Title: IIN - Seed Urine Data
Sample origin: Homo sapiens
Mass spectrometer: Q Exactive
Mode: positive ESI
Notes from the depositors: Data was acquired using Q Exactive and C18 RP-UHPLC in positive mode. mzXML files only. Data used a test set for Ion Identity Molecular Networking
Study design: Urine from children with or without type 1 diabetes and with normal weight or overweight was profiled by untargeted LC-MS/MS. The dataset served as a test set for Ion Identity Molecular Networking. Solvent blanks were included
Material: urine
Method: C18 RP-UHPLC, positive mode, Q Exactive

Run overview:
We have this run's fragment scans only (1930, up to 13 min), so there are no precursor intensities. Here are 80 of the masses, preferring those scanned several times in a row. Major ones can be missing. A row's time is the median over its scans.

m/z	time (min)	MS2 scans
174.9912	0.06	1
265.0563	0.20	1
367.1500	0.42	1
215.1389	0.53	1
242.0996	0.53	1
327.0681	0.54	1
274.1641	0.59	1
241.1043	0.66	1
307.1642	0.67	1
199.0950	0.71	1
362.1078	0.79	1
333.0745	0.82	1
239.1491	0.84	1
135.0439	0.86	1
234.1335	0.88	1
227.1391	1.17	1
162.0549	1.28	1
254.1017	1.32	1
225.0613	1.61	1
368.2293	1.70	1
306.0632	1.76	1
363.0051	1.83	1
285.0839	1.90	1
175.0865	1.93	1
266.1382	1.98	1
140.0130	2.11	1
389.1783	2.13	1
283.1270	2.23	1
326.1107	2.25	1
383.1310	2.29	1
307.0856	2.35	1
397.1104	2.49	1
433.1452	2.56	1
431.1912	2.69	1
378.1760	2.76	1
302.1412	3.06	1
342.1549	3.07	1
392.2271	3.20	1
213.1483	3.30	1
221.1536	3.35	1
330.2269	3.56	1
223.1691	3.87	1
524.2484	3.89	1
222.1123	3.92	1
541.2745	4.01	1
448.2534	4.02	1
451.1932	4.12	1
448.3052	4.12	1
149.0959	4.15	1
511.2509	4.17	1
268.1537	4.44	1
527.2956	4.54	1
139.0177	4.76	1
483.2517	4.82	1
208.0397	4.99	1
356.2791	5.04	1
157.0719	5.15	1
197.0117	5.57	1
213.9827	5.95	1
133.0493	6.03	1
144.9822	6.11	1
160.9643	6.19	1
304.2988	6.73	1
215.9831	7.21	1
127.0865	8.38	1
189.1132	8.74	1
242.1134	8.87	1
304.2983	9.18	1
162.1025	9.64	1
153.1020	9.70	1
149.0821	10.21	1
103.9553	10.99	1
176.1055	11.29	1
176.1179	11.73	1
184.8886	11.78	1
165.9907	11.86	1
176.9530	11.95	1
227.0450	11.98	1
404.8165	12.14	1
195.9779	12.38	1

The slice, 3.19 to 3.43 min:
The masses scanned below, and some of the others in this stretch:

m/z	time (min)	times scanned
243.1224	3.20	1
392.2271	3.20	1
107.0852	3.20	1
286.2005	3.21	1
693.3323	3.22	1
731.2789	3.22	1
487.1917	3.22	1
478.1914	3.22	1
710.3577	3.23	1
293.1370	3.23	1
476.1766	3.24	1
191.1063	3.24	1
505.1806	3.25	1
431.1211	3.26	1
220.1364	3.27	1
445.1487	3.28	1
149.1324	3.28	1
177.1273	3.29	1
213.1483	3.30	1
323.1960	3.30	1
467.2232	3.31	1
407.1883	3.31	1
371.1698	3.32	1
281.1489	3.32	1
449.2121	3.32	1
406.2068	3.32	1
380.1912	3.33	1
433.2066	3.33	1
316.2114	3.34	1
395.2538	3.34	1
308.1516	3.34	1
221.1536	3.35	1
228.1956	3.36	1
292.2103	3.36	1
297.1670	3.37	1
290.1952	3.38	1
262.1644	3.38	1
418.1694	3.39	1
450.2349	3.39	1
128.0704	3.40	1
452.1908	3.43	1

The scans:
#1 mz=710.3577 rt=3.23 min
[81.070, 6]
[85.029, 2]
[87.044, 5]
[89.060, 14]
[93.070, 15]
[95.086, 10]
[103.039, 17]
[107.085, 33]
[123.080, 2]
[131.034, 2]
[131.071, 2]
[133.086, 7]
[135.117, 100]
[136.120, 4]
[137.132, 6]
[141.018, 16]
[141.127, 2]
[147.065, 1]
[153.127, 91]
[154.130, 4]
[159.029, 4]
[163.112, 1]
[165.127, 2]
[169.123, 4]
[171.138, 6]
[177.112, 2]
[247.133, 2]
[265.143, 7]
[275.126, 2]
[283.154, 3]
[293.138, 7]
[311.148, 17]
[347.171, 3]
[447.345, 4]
Likely formula C32H52O16 ([M+NH4]+, ion C32H56NO16+).
Peak formulas, by exact mass: m/z 81.070 C6H9+; m/z 87.044 C4H7O2+; m/z 89.060 C4H9O2+; m/z 93.070 C7H9+; m/z 95.086 C7H11+; m/z 103.039 C4H7O3+; m/z 107.085 C8H11+; m/z 133.086 C6H13O3+; m/z 135.117 C10H15+; m/z 137.132 C10H17+; m/z 141.018 C6H5O4+; m/z 153.127 C10H17O+; m/z 159.029 C6H7O5+; m/z 171.138 C10H19O2+; m/z 265.143 C15H21O4+; m/z 293.138 C16H21O5+; m/z 311.148 C16H23O6+

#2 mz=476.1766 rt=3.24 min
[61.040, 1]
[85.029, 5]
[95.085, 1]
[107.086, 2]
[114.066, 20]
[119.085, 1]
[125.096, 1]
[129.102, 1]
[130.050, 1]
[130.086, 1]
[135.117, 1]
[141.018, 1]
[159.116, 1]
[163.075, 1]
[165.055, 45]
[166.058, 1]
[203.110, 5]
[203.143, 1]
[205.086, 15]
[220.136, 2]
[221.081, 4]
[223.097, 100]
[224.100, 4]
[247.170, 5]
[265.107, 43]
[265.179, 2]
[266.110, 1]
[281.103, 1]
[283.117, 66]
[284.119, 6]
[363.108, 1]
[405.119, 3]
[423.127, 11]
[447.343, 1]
Likely formula C20H26O12 ([M+NH4]+, ion C20H30NO12+).
Peak formulas, by exact mass: m/z 85.029 C4H5O2+; m/z 165.055 C9H9O3+; m/z 205.086 C12H13O3+; m/z 223.097 C12H15O4+; m/z 247.170 C16H23O2+; m/z 265.107 C14H17O5+; m/z 283.117 C14H19O6+; m/z 423.127 C20H23O10+ loss of 2 H2O + NH3

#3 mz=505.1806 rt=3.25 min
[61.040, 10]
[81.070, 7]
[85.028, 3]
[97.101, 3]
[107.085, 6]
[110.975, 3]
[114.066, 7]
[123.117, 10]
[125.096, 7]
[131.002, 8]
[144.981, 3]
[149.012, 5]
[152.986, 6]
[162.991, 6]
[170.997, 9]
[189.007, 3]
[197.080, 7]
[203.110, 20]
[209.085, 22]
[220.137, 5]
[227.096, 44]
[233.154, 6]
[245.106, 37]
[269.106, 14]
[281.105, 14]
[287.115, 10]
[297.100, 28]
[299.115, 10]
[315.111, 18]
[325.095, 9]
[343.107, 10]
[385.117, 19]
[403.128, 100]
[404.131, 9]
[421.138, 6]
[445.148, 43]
Low-mass fragments fit 123.117 C9H15+, 114.066 C4H8N3O+, 107.085 C8H11+, 81.070 C6H9+.

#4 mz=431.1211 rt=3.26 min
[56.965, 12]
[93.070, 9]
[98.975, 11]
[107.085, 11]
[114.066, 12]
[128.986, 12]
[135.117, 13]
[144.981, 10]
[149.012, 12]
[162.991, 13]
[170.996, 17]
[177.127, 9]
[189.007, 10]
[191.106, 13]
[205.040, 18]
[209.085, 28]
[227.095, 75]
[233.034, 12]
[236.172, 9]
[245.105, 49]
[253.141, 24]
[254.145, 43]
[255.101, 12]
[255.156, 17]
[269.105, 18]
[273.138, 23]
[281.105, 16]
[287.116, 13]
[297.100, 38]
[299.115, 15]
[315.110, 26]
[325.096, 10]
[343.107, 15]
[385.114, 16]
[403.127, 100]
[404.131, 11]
Likely metal adduct ion.

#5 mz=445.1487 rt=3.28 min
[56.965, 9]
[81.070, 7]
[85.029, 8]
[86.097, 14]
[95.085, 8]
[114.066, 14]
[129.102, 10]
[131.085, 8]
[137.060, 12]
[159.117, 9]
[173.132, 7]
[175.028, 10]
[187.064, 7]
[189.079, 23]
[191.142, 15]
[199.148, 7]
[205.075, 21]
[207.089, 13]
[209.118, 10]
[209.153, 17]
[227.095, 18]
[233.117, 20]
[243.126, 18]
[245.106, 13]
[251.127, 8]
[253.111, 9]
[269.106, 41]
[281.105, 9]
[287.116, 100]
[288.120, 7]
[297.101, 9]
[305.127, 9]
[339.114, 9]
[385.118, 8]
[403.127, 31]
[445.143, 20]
Low-mass fragments fit 173.132 C13H17+, 159.117 C12H15+, 131.085 C10H11+, 129.102 C6H13N2O+, 114.066 C4H8N3O+, 95.085 C7H11+, 86.097 C5H12N+, 85.029 C4H5O2+, 81.070 C6H9+.

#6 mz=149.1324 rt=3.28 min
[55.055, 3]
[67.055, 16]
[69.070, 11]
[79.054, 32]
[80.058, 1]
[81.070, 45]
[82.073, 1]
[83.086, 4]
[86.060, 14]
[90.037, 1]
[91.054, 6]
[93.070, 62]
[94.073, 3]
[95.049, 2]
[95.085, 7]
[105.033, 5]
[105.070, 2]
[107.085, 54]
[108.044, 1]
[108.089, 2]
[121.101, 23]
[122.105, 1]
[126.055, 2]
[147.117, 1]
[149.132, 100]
The ion is C11H17+.
Peak formulas, by exact mass: m/z 55.055 C4H7+ loss of C7H10; m/z 67.055 C5H7+ loss of C6H10; m/z 69.070 C5H9+ loss of C6H8; m/z 79.054 C6H7+ loss of C5H10; m/z 81.070 C6H9+ loss of C5H8; m/z 83.086 C6H11+ loss of C5H6; m/z 91.054 C7H7+ loss of C4H10; m/z 93.070 C7H9+ loss of C4H8; m/z 95.085 C7H11+ loss of C4H6; m/z 107.085 C8H11+ loss of C3H6; m/z 121.101 C9H13+ loss of C2H4; m/z 149.132 C11H17+ (precursor)

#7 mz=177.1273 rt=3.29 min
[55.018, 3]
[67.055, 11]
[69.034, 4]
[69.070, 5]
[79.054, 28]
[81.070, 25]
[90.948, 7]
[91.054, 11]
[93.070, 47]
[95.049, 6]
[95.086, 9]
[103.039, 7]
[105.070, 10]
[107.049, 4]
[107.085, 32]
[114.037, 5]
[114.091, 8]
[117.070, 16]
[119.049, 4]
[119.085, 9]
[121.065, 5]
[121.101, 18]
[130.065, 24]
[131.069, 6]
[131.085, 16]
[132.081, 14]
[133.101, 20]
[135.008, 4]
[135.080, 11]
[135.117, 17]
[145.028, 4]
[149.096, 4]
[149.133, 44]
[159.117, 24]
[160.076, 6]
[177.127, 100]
The ion is C12H17O+.
Peak formulas, by exact mass: m/z 55.018 C3H3O+; m/z 67.055 C5H7+; m/z 69.034 C4H5O+; m/z 69.070 C5H9+; m/z 79.054 C6H7+ loss of C6H10O; m/z 81.070 C6H9+ loss of C6H8O; m/z 91.054 C7H7+ loss of C5H10O; m/z 93.070 C7H9+ loss of C5H8O; m/z 95.049 C6H7O+ loss of C6H10; m/z 95.086 C7H11+ loss of C5H6O; m/z 105.070 C8H9+ loss of C4H8O; m/z 107.049 C7H7O+ loss of C5H10; m/z 107.085 C8H11+ loss of C4H6O; m/z 117.070 C9H9+ loss of C3H8O; m/z 119.049 C8H7O+ loss of C4H10; m/z 119.085 C9H11+ loss of C3H6O; m/z 121.065 C8H9O+ loss of C4H8; m/z 121.101 C9H13+ loss of C3H4O; m/z 131.085 C10H11+ loss of C2H6O; m/z 133.101 C10H13+ loss of C2H4O; m/z 135.080 C9H11O+ loss of C3H6; m/z 135.117 C10H15+ loss of C2H2O; m/z 149.096 C10H13O+ loss of C2H4; m/z 149.133 C11H17+ loss of CO; m/z 159.117 C12H15+ loss of H2O; m/z 177.127 C12H17O+ (precursor)

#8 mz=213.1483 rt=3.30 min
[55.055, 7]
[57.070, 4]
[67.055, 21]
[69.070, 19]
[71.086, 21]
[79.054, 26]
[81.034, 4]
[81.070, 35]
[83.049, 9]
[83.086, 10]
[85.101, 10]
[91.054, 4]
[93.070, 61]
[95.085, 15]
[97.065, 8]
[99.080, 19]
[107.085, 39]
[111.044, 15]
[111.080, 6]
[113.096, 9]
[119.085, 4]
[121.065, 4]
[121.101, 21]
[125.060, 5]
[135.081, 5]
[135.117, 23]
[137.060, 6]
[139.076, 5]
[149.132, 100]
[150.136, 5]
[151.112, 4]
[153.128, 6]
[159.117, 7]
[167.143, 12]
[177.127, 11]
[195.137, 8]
The ion is C12H21O3+.
Peak formulas, by exact mass: m/z 55.055 C4H7+; m/z 67.055 C5H7+; m/z 69.070 C5H9+; m/z 71.086 C5H11+; m/z 79.054 C6H7+; m/z 81.070 C6H9+; m/z 83.049 C5H7O+; m/z 83.086 C6H11+; m/z 85.101 C6H13+; m/z 91.054 C7H7+; m/z 93.070 C7H9+; m/z 95.085 C7H11+; m/z 97.065 C6H9O+; m/z 99.080 C6H11O+; m/z 107.085 C8H11+; m/z 111.044 C6H7O2+; m/z 111.080 C7H11O+; m/z 113.096 C7H13O+; m/z 121.101 C9H13+ loss of C3H8O3; m/z 125.060 C7H9O2+ loss of C5H12O; m/z 135.081 C9H11O+; m/z 135.117 C10H15+ loss of C2H6O3; m/z 139.076 C8H11O2+ loss of C4H10O; m/z 149.132 C11H17+ loss of CH2O2 + H2O; m/z 153.128 C10H17O+ loss of C2H4O2; m/z 159.117 C12H15+ loss of 3 H2O; m/z 167.143 C11H19O+ loss of CH2O2; m/z 177.127 C12H17O+ loss of 2 H2O; m/z 195.137 C12H19O2+ loss of H2O

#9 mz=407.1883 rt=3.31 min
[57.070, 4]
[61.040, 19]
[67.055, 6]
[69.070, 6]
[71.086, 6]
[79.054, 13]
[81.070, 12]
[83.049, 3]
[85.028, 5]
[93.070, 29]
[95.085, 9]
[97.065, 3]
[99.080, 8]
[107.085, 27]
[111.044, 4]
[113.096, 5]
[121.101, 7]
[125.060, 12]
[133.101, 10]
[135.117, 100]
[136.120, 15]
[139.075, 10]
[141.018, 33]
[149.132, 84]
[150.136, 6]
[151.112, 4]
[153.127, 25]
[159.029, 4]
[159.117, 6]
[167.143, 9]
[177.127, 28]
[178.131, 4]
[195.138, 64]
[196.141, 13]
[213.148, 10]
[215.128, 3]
Likely formula C18H30O10 ([M+H]+, ion C18H31O10+).
Peak formulas, by exact mass: m/z 67.055 C5H7+; m/z 69.070 C5H9+; m/z 71.086 C5H11+; m/z 79.054 C6H7+; m/z 81.070 C6H9+; m/z 85.028 C4H5O2+; m/z 93.070 C7H9+; m/z 95.085 C7H11+; m/z 99.080 C6H11O+; m/z 107.085 C8H11+; m/z 113.096 C7H13O+; m/z 121.101 C9H13+; m/z 125.060 C7H9O2+; m/z 133.101 C10H13+; m/z 135.117 C10H15+; m/z 139.075 C8H11O2+; m/z 141.018 C6H5O4+; m/z 149.132 C11H17+; m/z 153.127 C10H17O+; m/z 159.029 C6H7O5+; m/z 159.117 C12H15+; m/z 167.143 C11H19O+; m/z 177.127 C12H17O+; m/z 195.138 C12H19O2+; m/z 213.148 C12H21O3+

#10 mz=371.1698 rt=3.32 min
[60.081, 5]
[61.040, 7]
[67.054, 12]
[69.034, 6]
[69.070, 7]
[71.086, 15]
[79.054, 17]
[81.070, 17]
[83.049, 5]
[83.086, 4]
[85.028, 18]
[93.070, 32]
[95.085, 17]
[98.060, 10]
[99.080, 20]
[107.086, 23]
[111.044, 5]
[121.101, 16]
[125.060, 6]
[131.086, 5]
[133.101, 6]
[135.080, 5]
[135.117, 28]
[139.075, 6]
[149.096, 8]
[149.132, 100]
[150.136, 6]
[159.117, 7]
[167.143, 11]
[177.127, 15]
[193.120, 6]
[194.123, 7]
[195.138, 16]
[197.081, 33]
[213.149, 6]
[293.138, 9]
The ion is C18H27O8+. This ion alone may not settle the call.
Peak formulas, by exact mass: m/z 67.054 C5H7+; m/z 69.034 C4H5O+; m/z 69.070 C5H9+; m/z 71.086 C5H11+; m/z 79.054 C6H7+; m/z 81.070 C6H9+; m/z 83.049 C5H7O+; m/z 83.086 C6H11+; m/z 85.028 C4H5O2+; m/z 93.070 C7H9+; m/z 95.085 C7H11+; m/z 99.080 C6H11O+; m/z 107.086 C8H11+; m/z 111.044 C6H7O2+; m/z 121.101 C9H13+; m/z 125.060 C7H9O2+; m/z 131.086 C10H11+; m/z 133.101 C10H13+; m/z 135.080 C9H11O+; m/z 135.117 C10H15+; m/z 139.075 C8H11O2+; m/z 149.096 C10H13O+; m/z 149.132 C11H17+; m/z 159.117 C12H15+; m/z 167.143 C11H19O+; m/z 177.127 C12H17O+; m/z 195.138 C12H19O2+; m/z 197.081 C10H13O4+; m/z 213.149 C12H21O3+; m/z 293.138 C16H21O5+ loss of C2H6O3

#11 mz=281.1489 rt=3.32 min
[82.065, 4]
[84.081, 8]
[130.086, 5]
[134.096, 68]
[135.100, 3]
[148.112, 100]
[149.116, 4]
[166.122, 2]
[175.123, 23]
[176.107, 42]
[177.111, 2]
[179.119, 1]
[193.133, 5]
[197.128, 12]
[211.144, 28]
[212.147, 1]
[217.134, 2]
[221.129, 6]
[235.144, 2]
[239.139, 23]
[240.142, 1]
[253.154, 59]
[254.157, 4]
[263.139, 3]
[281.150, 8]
Likely formula C14H20N2O4 ([M+H]+, ion C14H21N2O4+).
Peak formulas, by exact mass: m/z 84.081 C5H10N+; m/z 130.086 C6H12NO2+; m/z 134.096 C9H12N+; m/z 148.112 C10H14N+; m/z 175.123 C11H15N2+; m/z 176.107 C11H14NO+; m/z 193.133 C11H17N2O+ loss of C3H4O3; m/z 197.128 C10H17N2O2+ loss of C4H4O2; m/z 211.144 C11H19N2O2+ loss of C3H2O2; m/z 221.129 C12H17N2O2+ loss of C2H4O2; m/z 239.139 C12H19N2O3+ loss of C2H2O; m/z 253.154 C13H21N2O3+ loss of CO; m/z 281.150 C14H21N2O4+ (precursor)
Structure candidates for C14H20N2O4 [M+H]+, most likely first: CC(=O)NC(CCCCn1c(C)ccc1C=O)C(=O)O (in silico): 17%; something else: 83%

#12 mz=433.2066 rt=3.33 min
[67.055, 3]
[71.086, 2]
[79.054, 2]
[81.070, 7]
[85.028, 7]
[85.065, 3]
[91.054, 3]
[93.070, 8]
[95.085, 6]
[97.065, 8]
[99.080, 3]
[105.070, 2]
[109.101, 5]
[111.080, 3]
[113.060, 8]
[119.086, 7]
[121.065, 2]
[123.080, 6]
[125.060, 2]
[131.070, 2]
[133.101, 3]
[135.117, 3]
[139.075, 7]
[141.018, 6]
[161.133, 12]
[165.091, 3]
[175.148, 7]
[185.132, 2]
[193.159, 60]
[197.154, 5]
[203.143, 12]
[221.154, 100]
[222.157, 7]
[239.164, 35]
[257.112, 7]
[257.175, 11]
Likely formula C20H32O10 ([M+H]+, ion C20H33O10+).
Peak formulas, by exact mass: m/z 81.070 C6H9+; m/z 85.028 C4H5O2+; m/z 93.070 C7H9+; m/z 95.085 C7H11+; m/z 97.065 C6H9O+; m/z 109.101 C8H13+; m/z 113.060 C6H9O2+; m/z 119.086 C9H11+; m/z 123.080 C8H11O+; m/z 139.075 C8H11O2+; m/z 141.018 C6H5O4+; m/z 161.133 C12H17+; m/z 175.148 C13H19+; m/z 193.159 C13H21O+; m/z 197.154 C12H21O2+; m/z 203.143 C14H19O+; m/z 221.154 C14H21O2+; m/z 239.164 C14H23O3+; m/z 257.175 C14H25O4+

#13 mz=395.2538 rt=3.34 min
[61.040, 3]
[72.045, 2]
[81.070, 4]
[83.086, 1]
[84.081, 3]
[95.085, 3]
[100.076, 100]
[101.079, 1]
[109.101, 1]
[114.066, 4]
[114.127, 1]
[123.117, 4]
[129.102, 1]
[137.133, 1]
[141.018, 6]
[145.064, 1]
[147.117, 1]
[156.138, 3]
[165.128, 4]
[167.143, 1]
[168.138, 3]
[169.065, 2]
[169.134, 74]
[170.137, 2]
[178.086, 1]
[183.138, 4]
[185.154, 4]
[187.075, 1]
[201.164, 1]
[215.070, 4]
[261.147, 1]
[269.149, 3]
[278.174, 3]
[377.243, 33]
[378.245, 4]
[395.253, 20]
Ion formula probably C21H35N2O5+.
Peak formulas, by exact mass: m/z 100.076 C5H10NO+; m/z 141.018 C6H5O4+; m/z 169.134 C9H17N2O+; m/z 377.243 C21H33N2O4+ loss of H2O; m/z 395.253 C21H35N2O5+ (precursor)

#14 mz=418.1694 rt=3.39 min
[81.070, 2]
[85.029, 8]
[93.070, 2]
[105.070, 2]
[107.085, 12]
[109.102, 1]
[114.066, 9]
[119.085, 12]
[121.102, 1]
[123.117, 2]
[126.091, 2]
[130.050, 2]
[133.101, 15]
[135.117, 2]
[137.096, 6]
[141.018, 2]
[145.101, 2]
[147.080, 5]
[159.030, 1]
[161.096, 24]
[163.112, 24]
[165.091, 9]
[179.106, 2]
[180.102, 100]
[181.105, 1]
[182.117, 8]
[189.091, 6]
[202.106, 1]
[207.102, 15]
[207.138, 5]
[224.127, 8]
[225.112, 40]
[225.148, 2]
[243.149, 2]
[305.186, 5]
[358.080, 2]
Ion formula probably C18H28NO10+. This scan alone may not settle the call.
Peak formulas, by exact mass: m/z 85.029 C4H5O2+; m/z 107.085 C8H11+; m/z 119.085 C9H11+; m/z 133.101 C10H13+; m/z 137.096 C9H13O+; m/z 147.080 C10H11O+; m/z 161.096 C11H13O+; m/z 163.112 C11H15O+; m/z 165.091 C10H13O2+; m/z 180.102 C10H14NO2+; m/z 182.117 C10H16NO2+; m/z 189.091 C12H13O2+; m/z 207.102 C12H15O3+; m/z 207.138 C13H19O2+; m/z 224.127 C12H18NO3+; m/z 225.112 C12H17O4+

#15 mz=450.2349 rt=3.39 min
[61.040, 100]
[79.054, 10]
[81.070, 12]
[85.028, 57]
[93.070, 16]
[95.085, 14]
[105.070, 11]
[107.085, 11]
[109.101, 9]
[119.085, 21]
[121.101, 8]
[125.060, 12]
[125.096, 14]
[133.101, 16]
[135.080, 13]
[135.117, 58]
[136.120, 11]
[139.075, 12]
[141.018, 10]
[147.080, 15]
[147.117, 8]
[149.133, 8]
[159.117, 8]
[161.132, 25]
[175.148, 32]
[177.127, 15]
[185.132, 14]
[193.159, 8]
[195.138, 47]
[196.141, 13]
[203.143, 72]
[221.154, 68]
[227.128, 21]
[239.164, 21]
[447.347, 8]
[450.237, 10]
Ion formula probably C20H36NO10+.
Peak formulas, by exact mass: m/z 79.054 C6H7+; m/z 81.070 C6H9+; m/z 85.028 C4H5O2+; m/z 93.070 C7H9+; m/z 95.085 C7H11+; m/z 105.070 C8H9+; m/z 107.085 C8H11+; m/z 109.101 C8H13+; m/z 119.085 C9H11+; m/z 121.101 C9H13+; m/z 125.060 C7H9O2+; m/z 125.096 C8H13O+; m/z 133.101 C10H13+; m/z 135.080 C9H11O+; m/z 135.117 C10H15+; m/z 139.075 C8H11O2+; m/z 141.018 C6H5O4+; m/z 147.080 C10H11O+; m/z 147.117 C11H15+; m/z 149.133 C11H17+; m/z 159.117 C12H15+; m/z 161.132 C12H17+; m/z 175.148 C13H19+; m/z 177.127 C12H17O+; m/z 185.132 C14H17+; m/z 193.159 C13H21O+; m/z 195.138 C12H19O2+; m/z 203.143 C14H19O+; m/z 221.154 C14H21O2+; m/z 227.128 C12H19O4+; m/z 239.164 C14H23O3+; m/z 450.237 C20H36NO10+ (precursor)

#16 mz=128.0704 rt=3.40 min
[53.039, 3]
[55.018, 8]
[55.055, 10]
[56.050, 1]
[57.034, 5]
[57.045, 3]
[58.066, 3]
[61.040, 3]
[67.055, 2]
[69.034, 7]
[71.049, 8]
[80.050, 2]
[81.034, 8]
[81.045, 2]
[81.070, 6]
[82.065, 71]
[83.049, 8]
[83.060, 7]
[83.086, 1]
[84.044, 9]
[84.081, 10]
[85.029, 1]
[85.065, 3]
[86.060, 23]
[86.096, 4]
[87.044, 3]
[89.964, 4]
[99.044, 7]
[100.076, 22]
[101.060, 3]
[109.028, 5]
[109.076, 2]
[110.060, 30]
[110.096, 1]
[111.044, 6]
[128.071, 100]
The ion is C6H10NO2+.
Peak formulas, by exact mass: m/z 53.039 C4H5+ loss of C2H5NO2; m/z 55.018 C3H3O+ loss of C3H7NO; m/z 55.055 C4H7+ loss of C2H3NO2; m/z 57.034 C3H5O+ loss of C3H5NO; m/z 58.066 C3H8N+ loss of C3H2O2; m/z 69.034 C4H5O+ loss of C2H5NO; m/z 71.049 C4H7O+ loss of C2H3NO; m/z 81.034 C5H5O+ loss of CH5NO; m/z 82.065 C5H8N+ loss of CH2O2; m/z 83.049 C5H7O+ loss of CH3NO; m/z 84.044 C4H6NO+ loss of C2H4O; m/z 84.081 C5H10N+ loss of CO2; m/z 85.065 C5H9O+ loss of HNCO; m/z 86.060 C4H8NO+ loss of C2H2O; m/z 87.044 C4H7O2+ loss of C2H3N; m/z 99.044 C5H7O2+ loss of CH3N; m/z 100.076 C5H10NO+ loss of CO; m/z 110.060 C6H8NO+ loss of H2O; m/z 111.044 C6H7O2+ loss of NH3; m/z 128.071 C6H10NO2+ (precursor)

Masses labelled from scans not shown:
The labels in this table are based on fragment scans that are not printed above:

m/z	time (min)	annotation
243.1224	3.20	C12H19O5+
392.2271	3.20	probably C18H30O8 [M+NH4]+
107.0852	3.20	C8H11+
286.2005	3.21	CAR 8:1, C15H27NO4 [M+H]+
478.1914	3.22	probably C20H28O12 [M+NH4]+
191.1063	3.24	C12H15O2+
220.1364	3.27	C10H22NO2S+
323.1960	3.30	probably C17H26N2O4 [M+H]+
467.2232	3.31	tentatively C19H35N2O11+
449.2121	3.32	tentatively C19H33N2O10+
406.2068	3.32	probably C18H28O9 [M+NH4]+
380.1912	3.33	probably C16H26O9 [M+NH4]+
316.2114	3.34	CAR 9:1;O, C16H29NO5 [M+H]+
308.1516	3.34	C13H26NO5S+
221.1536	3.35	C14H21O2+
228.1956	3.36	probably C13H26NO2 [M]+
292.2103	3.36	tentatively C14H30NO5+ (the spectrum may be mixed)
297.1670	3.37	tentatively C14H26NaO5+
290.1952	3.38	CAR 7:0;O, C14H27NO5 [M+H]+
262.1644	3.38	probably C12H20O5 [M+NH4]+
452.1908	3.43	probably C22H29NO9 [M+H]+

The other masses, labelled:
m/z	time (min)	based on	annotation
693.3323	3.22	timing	probably [M+H]+ of the molecule that gives 710.3577 (C32H52O16)
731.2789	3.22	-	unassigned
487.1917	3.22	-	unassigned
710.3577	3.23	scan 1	probably C32H52O16 [M+NH4]+
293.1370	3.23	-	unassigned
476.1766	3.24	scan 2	probably C20H26O12 [M+NH4]+
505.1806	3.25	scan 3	unassigned
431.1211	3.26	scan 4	probably a metal adduct ion
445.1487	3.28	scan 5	unassigned
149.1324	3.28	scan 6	C11H17+
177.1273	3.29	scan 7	C12H17O+
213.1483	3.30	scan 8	C12H21O3+
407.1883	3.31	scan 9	probably C18H30O10 [M+H]+
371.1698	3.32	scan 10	probably C18H27O8+
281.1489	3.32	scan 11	probably C14H20N2O4 [M+H]+
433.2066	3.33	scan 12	probably C20H32O10 [M+H]+
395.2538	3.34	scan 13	tentatively C21H35N2O5+
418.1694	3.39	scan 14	tentatively C18H28NO10+
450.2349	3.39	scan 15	tentatively C20H36NO10+
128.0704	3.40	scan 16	C6H10NO2+

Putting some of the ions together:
- At 3.23 min, 2 masses probably come from one molecule, C32H52O16: 710.3577 [M+NH4]+ and 693.3323 [M+H]+.